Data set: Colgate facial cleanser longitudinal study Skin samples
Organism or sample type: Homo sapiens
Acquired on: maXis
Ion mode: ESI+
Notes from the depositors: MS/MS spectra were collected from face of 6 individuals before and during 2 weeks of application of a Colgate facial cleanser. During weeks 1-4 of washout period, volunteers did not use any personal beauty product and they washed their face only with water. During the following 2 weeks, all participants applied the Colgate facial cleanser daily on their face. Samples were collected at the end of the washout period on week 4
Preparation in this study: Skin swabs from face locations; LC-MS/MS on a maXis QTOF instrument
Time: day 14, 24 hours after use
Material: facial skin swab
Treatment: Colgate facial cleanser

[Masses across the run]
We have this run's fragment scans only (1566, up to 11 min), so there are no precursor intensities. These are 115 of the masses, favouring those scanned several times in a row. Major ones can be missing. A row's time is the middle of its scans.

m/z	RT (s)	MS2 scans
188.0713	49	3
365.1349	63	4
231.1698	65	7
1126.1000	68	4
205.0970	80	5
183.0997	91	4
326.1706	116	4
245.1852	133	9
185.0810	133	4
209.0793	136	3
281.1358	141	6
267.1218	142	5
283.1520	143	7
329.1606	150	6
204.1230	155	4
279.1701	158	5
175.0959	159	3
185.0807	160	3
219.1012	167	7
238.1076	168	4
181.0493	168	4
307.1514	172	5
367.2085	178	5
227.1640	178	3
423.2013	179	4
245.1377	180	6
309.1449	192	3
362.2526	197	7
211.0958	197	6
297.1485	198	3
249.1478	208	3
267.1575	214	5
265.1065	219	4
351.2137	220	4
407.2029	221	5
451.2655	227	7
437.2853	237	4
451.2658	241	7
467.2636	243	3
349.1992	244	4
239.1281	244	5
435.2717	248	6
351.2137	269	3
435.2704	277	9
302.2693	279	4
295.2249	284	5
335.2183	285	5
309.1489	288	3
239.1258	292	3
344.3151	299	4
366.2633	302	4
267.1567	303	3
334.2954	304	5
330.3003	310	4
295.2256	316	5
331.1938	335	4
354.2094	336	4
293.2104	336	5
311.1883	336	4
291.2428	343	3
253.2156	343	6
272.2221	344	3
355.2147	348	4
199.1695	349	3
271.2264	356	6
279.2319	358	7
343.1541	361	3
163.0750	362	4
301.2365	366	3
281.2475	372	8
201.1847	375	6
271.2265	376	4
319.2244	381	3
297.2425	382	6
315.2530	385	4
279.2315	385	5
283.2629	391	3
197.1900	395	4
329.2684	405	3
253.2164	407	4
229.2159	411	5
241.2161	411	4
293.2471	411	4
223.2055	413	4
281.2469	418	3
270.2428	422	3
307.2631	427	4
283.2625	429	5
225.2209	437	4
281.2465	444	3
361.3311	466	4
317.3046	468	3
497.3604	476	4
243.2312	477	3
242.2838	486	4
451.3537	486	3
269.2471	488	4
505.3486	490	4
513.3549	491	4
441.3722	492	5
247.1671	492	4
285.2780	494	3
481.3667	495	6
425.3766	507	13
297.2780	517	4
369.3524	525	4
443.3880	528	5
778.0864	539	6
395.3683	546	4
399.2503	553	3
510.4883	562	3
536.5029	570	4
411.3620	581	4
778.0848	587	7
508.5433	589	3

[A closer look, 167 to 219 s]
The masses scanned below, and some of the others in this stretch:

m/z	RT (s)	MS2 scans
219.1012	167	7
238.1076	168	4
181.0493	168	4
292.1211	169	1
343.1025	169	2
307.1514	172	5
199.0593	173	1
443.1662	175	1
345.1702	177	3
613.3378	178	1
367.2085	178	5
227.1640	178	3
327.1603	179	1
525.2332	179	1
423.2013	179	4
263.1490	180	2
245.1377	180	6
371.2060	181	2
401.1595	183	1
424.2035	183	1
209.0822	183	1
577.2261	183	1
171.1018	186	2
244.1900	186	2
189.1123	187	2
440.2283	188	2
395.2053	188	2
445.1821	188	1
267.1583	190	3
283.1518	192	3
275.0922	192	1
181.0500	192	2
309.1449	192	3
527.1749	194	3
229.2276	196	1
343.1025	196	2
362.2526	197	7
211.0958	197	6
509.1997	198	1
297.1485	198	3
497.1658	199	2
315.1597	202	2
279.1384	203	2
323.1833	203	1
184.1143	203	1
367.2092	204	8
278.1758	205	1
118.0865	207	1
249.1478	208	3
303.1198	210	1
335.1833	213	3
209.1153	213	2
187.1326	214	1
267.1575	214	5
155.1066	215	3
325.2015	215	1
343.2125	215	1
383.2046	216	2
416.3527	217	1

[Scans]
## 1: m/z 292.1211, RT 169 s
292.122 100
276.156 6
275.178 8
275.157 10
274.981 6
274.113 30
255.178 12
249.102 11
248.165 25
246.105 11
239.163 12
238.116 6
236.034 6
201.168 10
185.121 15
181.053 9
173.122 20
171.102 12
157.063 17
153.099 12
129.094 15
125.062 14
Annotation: Best ion formula, uncertain: C12H22NO5S+. A better scan would help confirm this.

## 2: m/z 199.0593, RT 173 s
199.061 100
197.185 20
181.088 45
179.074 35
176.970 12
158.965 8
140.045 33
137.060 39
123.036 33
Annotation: Best ion formula, uncertain: C9H11O5+.

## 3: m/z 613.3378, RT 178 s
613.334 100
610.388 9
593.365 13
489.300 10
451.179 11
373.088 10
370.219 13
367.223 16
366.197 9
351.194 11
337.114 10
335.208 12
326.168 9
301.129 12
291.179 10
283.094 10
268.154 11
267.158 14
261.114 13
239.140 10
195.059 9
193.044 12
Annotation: Composition C26H54NaO14+; not identified further. This ion alone may not settle the call.

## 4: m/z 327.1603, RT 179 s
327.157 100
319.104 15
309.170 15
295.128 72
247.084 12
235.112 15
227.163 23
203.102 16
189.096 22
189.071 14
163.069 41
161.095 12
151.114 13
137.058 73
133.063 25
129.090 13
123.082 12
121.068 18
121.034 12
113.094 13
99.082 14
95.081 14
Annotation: Composition C20H23O4+; not identified further. A better scan would help confirm this. Much of the strong signal is not assigned to this ion.

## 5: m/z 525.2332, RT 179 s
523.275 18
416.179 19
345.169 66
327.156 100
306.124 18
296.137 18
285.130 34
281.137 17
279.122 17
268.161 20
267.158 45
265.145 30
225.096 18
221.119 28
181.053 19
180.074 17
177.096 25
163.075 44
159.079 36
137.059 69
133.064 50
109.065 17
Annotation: C26H37O11+; most likely C26H36O11 as [M+H]+. No structure assigned.
Candidates for C26H36O11 [M+H]+, with the chance of each: Secoisolariciresinol monoglucoside, COc1cc(CC(CO)C(COC2OC(CO)C(O)C(O)C2O)Cc2ccc(O)c(OC)c2)ccc1O 0.37; COc1cc(CC(CO)C(CO)Cc2ccc(OC3OC(CO)C(O)C(O)C3O)c(OC)c2)ccc1O 0.09; something else 0.54
Peak formulas, by exact mass: 345.169 = C20H25O5+; 327.156 = C20H23O4+; 281.137 = C15H21O5+; 279.122 = C15H19O5+; 267.158 = C15H23O4+; 265.145 = C15H21O4+; 225.096 = C8H17O7+; 163.075 = C10H11O2+; 159.079 = C11H11O+; 137.059 = C8H9O2+; 133.064 = C9H9O+; 109.065 = C7H9O+

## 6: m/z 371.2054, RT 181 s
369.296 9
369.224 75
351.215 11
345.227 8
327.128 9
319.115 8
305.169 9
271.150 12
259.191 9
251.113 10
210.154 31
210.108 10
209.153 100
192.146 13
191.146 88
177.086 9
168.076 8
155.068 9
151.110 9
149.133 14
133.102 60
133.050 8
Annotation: Composition C19H31O7+; not identified further. Much of the strong signal is not assigned to this ion.

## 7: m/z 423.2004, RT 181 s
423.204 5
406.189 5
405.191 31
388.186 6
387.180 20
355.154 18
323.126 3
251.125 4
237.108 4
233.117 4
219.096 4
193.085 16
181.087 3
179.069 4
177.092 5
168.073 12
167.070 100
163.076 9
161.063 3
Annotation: [M+H]+ of C22H30O8; best candidate, uncertain: 5,5'-Dimethoxysecoisolariciresinol, COc1cc(CC(CO)C(CO)Cc2cc(OC)c(O)c(OC)c2)cc(OC)c1O.
Candidates for C22H30O8 [M+H]+, with the chance of each: 5,5'-Dimethoxysecoisolariciresinol, COc1cc(CC(CO)C(CO)Cc2cc(OC)c(O)c(OC)c2)cc(OC)c1O 0.58; something else 0.42
Peak formulas, by exact mass: 423.204 = C22H31O8+ (precursor); 405.191 = C22H29O7+; 387.180 = C22H27O6+; 355.154 = C21H23O5+; 193.085 = C11H13O3+; 179.069 = C10H11O3+; 177.092 = C11H13O2+; 167.070 = C9H11O3+; 163.076 = C10H11O2+

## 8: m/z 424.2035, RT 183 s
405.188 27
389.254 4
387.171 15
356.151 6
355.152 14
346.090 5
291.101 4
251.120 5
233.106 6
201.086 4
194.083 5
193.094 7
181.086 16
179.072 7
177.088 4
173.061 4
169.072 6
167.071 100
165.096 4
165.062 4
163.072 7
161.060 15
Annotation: Best ion formula, uncertain: C22H31O8+. What was isolated is the M+1 isotope of that ion.

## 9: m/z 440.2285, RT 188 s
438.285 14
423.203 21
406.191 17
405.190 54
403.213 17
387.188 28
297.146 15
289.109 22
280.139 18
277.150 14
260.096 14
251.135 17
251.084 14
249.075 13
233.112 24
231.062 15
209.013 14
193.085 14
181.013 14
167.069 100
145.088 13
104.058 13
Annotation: Composition C22H34NO8+; not identified further. A better scan would help confirm this.
Peak formulas, by exact mass: 423.203 = C22H31O8+; 405.190 = C22H29O7+; 297.146 = C19H21O3+; 280.139 = C11H22NO7+; 249.075 = C13H13O5+; 193.085 = C11H13O3+; 181.013 = C8H5O5+; 167.069 = C9H11O3+

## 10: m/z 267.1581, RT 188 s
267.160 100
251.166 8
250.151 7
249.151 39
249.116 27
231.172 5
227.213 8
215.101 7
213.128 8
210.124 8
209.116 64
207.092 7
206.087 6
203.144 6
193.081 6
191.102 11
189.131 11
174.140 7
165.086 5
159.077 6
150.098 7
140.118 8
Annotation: C15H23O4+; most likely C15H22O4 as [M+H]+. No structure assigned.

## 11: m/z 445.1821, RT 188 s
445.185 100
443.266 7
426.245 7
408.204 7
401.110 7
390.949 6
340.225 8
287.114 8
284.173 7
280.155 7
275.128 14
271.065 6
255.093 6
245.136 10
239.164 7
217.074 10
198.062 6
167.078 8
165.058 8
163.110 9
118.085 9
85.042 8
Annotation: Best ion formula, uncertain: C22H30NaO8+. A better scan would help confirm this.

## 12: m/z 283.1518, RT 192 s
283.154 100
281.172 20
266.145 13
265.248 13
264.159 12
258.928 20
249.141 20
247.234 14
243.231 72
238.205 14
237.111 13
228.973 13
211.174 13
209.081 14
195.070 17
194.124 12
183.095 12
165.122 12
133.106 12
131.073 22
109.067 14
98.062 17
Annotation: Best ion formula, uncertain: C15H23O5+. A better scan would help confirm this. Much of the strong signal is not assigned to this ion.

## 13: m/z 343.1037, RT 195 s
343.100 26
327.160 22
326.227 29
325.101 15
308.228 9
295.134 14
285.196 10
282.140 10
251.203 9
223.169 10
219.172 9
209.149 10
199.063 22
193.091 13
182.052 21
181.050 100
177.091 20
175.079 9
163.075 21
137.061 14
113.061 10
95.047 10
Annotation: Best ion formula, uncertain: C15H19O9+. A better scan would help confirm this.

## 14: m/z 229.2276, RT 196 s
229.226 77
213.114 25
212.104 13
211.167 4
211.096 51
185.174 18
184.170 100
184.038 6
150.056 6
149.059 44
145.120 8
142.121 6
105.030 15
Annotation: [M+H]+ of C13H28N2O; a weak lead is N-[2-(dimethylamino)ethyl]nonanamide, CCCCCCCCC(=O)NCCN(C)C or something close to it.

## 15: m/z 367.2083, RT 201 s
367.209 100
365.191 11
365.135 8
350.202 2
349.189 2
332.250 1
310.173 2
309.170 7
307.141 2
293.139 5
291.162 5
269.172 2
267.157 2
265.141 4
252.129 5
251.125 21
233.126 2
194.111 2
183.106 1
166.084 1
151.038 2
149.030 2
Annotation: Best ion formula, uncertain: C18H32NaO6+.

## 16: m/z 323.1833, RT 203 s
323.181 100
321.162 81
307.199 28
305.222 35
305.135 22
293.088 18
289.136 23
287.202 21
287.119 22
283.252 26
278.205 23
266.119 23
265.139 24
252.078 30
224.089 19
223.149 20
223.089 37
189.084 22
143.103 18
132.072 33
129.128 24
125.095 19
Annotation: Best ion formula, uncertain: C16H28NaO5+. This ion alone may not settle the call. Much of the strong signal is not assigned to this ion.

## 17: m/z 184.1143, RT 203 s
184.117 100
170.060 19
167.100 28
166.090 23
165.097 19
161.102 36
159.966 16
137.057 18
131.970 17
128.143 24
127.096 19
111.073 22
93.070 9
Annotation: Small ions: 93.070 C7H9+. Formula: undetermined. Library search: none.

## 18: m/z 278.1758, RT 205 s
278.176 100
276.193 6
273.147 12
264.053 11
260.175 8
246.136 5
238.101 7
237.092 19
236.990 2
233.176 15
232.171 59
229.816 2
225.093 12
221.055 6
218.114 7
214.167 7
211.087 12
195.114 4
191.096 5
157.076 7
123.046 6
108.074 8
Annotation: Best ion formula, uncertain: C16H24NO3+. A better scan would help confirm this.

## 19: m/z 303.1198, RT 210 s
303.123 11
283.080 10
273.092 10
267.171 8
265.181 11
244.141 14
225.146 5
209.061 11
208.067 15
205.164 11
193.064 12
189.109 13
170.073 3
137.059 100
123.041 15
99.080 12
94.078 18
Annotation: Best ion formula, uncertain: C15H20NaO5+.
Peak formulas, by exact mass: 303.123 = C15H20NaO5+ (precursor); 193.064 = C14H9O+; 137.059 = C8H9O2+; 123.041 = C5H8NaO2+; 99.080 = C6H11O+

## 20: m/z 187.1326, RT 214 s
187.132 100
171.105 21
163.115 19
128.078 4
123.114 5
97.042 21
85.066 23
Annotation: C10H19O3+; most likely C10H18O3 as [M+H]+. No structure assigned.

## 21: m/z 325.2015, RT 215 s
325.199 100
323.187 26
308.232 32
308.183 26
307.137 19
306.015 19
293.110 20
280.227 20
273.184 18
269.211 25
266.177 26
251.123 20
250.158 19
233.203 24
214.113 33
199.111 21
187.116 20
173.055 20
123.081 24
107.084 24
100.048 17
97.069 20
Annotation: Best ion formula, uncertain: C18H29O5+. A better scan would help confirm this. Much of the strong signal is not assigned to this ion.

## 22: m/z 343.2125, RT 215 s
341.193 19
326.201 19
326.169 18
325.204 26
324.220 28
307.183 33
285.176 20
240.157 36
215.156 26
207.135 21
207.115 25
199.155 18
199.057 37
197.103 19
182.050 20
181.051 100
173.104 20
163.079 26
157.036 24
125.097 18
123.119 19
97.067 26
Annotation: Mass differences fit H2O to 325.204. Small ions: 125.097 C8H13O+. Formula: undetermined. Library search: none.

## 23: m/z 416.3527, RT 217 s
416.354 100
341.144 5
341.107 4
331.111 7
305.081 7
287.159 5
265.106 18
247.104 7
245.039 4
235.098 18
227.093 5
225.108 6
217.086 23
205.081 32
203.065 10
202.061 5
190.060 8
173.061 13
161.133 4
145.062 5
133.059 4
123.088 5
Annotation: Best ion formula, uncertain: C27H46NO2+.

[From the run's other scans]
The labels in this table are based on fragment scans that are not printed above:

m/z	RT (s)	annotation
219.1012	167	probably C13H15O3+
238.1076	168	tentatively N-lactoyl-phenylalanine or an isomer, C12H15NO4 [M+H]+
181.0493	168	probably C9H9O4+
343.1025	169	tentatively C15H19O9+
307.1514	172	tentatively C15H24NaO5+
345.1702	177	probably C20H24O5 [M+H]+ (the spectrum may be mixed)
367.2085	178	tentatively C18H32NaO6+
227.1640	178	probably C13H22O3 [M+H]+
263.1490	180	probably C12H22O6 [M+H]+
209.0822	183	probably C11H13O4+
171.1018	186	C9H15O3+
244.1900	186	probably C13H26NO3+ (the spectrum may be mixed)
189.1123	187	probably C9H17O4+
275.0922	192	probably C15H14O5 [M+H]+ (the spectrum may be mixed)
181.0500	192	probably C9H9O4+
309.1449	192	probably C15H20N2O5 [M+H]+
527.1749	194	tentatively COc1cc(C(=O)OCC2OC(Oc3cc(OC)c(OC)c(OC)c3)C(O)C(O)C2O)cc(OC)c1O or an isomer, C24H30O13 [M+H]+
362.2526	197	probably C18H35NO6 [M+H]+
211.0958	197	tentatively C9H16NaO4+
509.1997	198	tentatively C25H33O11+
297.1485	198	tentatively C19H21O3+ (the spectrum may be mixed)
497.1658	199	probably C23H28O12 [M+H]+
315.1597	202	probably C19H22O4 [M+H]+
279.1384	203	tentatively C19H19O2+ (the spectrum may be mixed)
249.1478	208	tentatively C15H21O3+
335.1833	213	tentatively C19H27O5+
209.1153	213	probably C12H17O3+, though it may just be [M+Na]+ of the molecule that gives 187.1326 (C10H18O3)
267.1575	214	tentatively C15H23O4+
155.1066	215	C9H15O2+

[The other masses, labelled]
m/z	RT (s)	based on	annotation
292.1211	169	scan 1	tentatively C12H22NO5S+
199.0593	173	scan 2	tentatively C9H11O5+
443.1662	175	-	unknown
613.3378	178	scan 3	probably C26H54NaO14+
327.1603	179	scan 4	probably C20H23O4+ (the spectrum may be mixed)
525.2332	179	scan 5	probably C26H36O11 [M+H]+
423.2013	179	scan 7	tentatively 5,5'-Dimethoxysecoisolariciresinol, C22H30O8 [M+H]+
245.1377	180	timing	probably [M+H-H2O]+ of the molecule that gives 263.1490 (C12H22O6)
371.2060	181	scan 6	probably C19H31O7+ (the spectrum may be mixed)
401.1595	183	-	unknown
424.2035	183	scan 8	perhaps an isotope peak of C22H31O8+
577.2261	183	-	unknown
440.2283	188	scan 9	probably C22H34NO8+
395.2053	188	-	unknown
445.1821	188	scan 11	tentatively C22H30NaO8+
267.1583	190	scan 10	probably C15H22O4 [M+H]+
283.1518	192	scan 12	tentatively C15H23O5+ (the spectrum may be mixed)
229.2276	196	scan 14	tentatively N-[2-(dimethylamino)ethyl]nonanamide or an isomer, C13H28N2O [M+H]+
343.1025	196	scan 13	tentatively C15H19O9+
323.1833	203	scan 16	tentatively C16H28NaO5+ (the spectrum may be mixed)
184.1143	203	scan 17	unknown
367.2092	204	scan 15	tentatively C18H32NaO6+
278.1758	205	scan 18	tentatively C16H24NO3+
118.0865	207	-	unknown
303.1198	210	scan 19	tentatively C15H20NaO5+
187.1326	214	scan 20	probably C10H18O3 [M+H]+
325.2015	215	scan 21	tentatively C18H29O5+ (the spectrum may be mixed)
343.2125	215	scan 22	unknown
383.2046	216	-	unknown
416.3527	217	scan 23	tentatively C27H46NO2+

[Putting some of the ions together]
- At 180 s, 2 masses probably come from one molecule, C12H22O6: 263.1490 [M+H]+ and 245.1377 [M+H-H2O]+.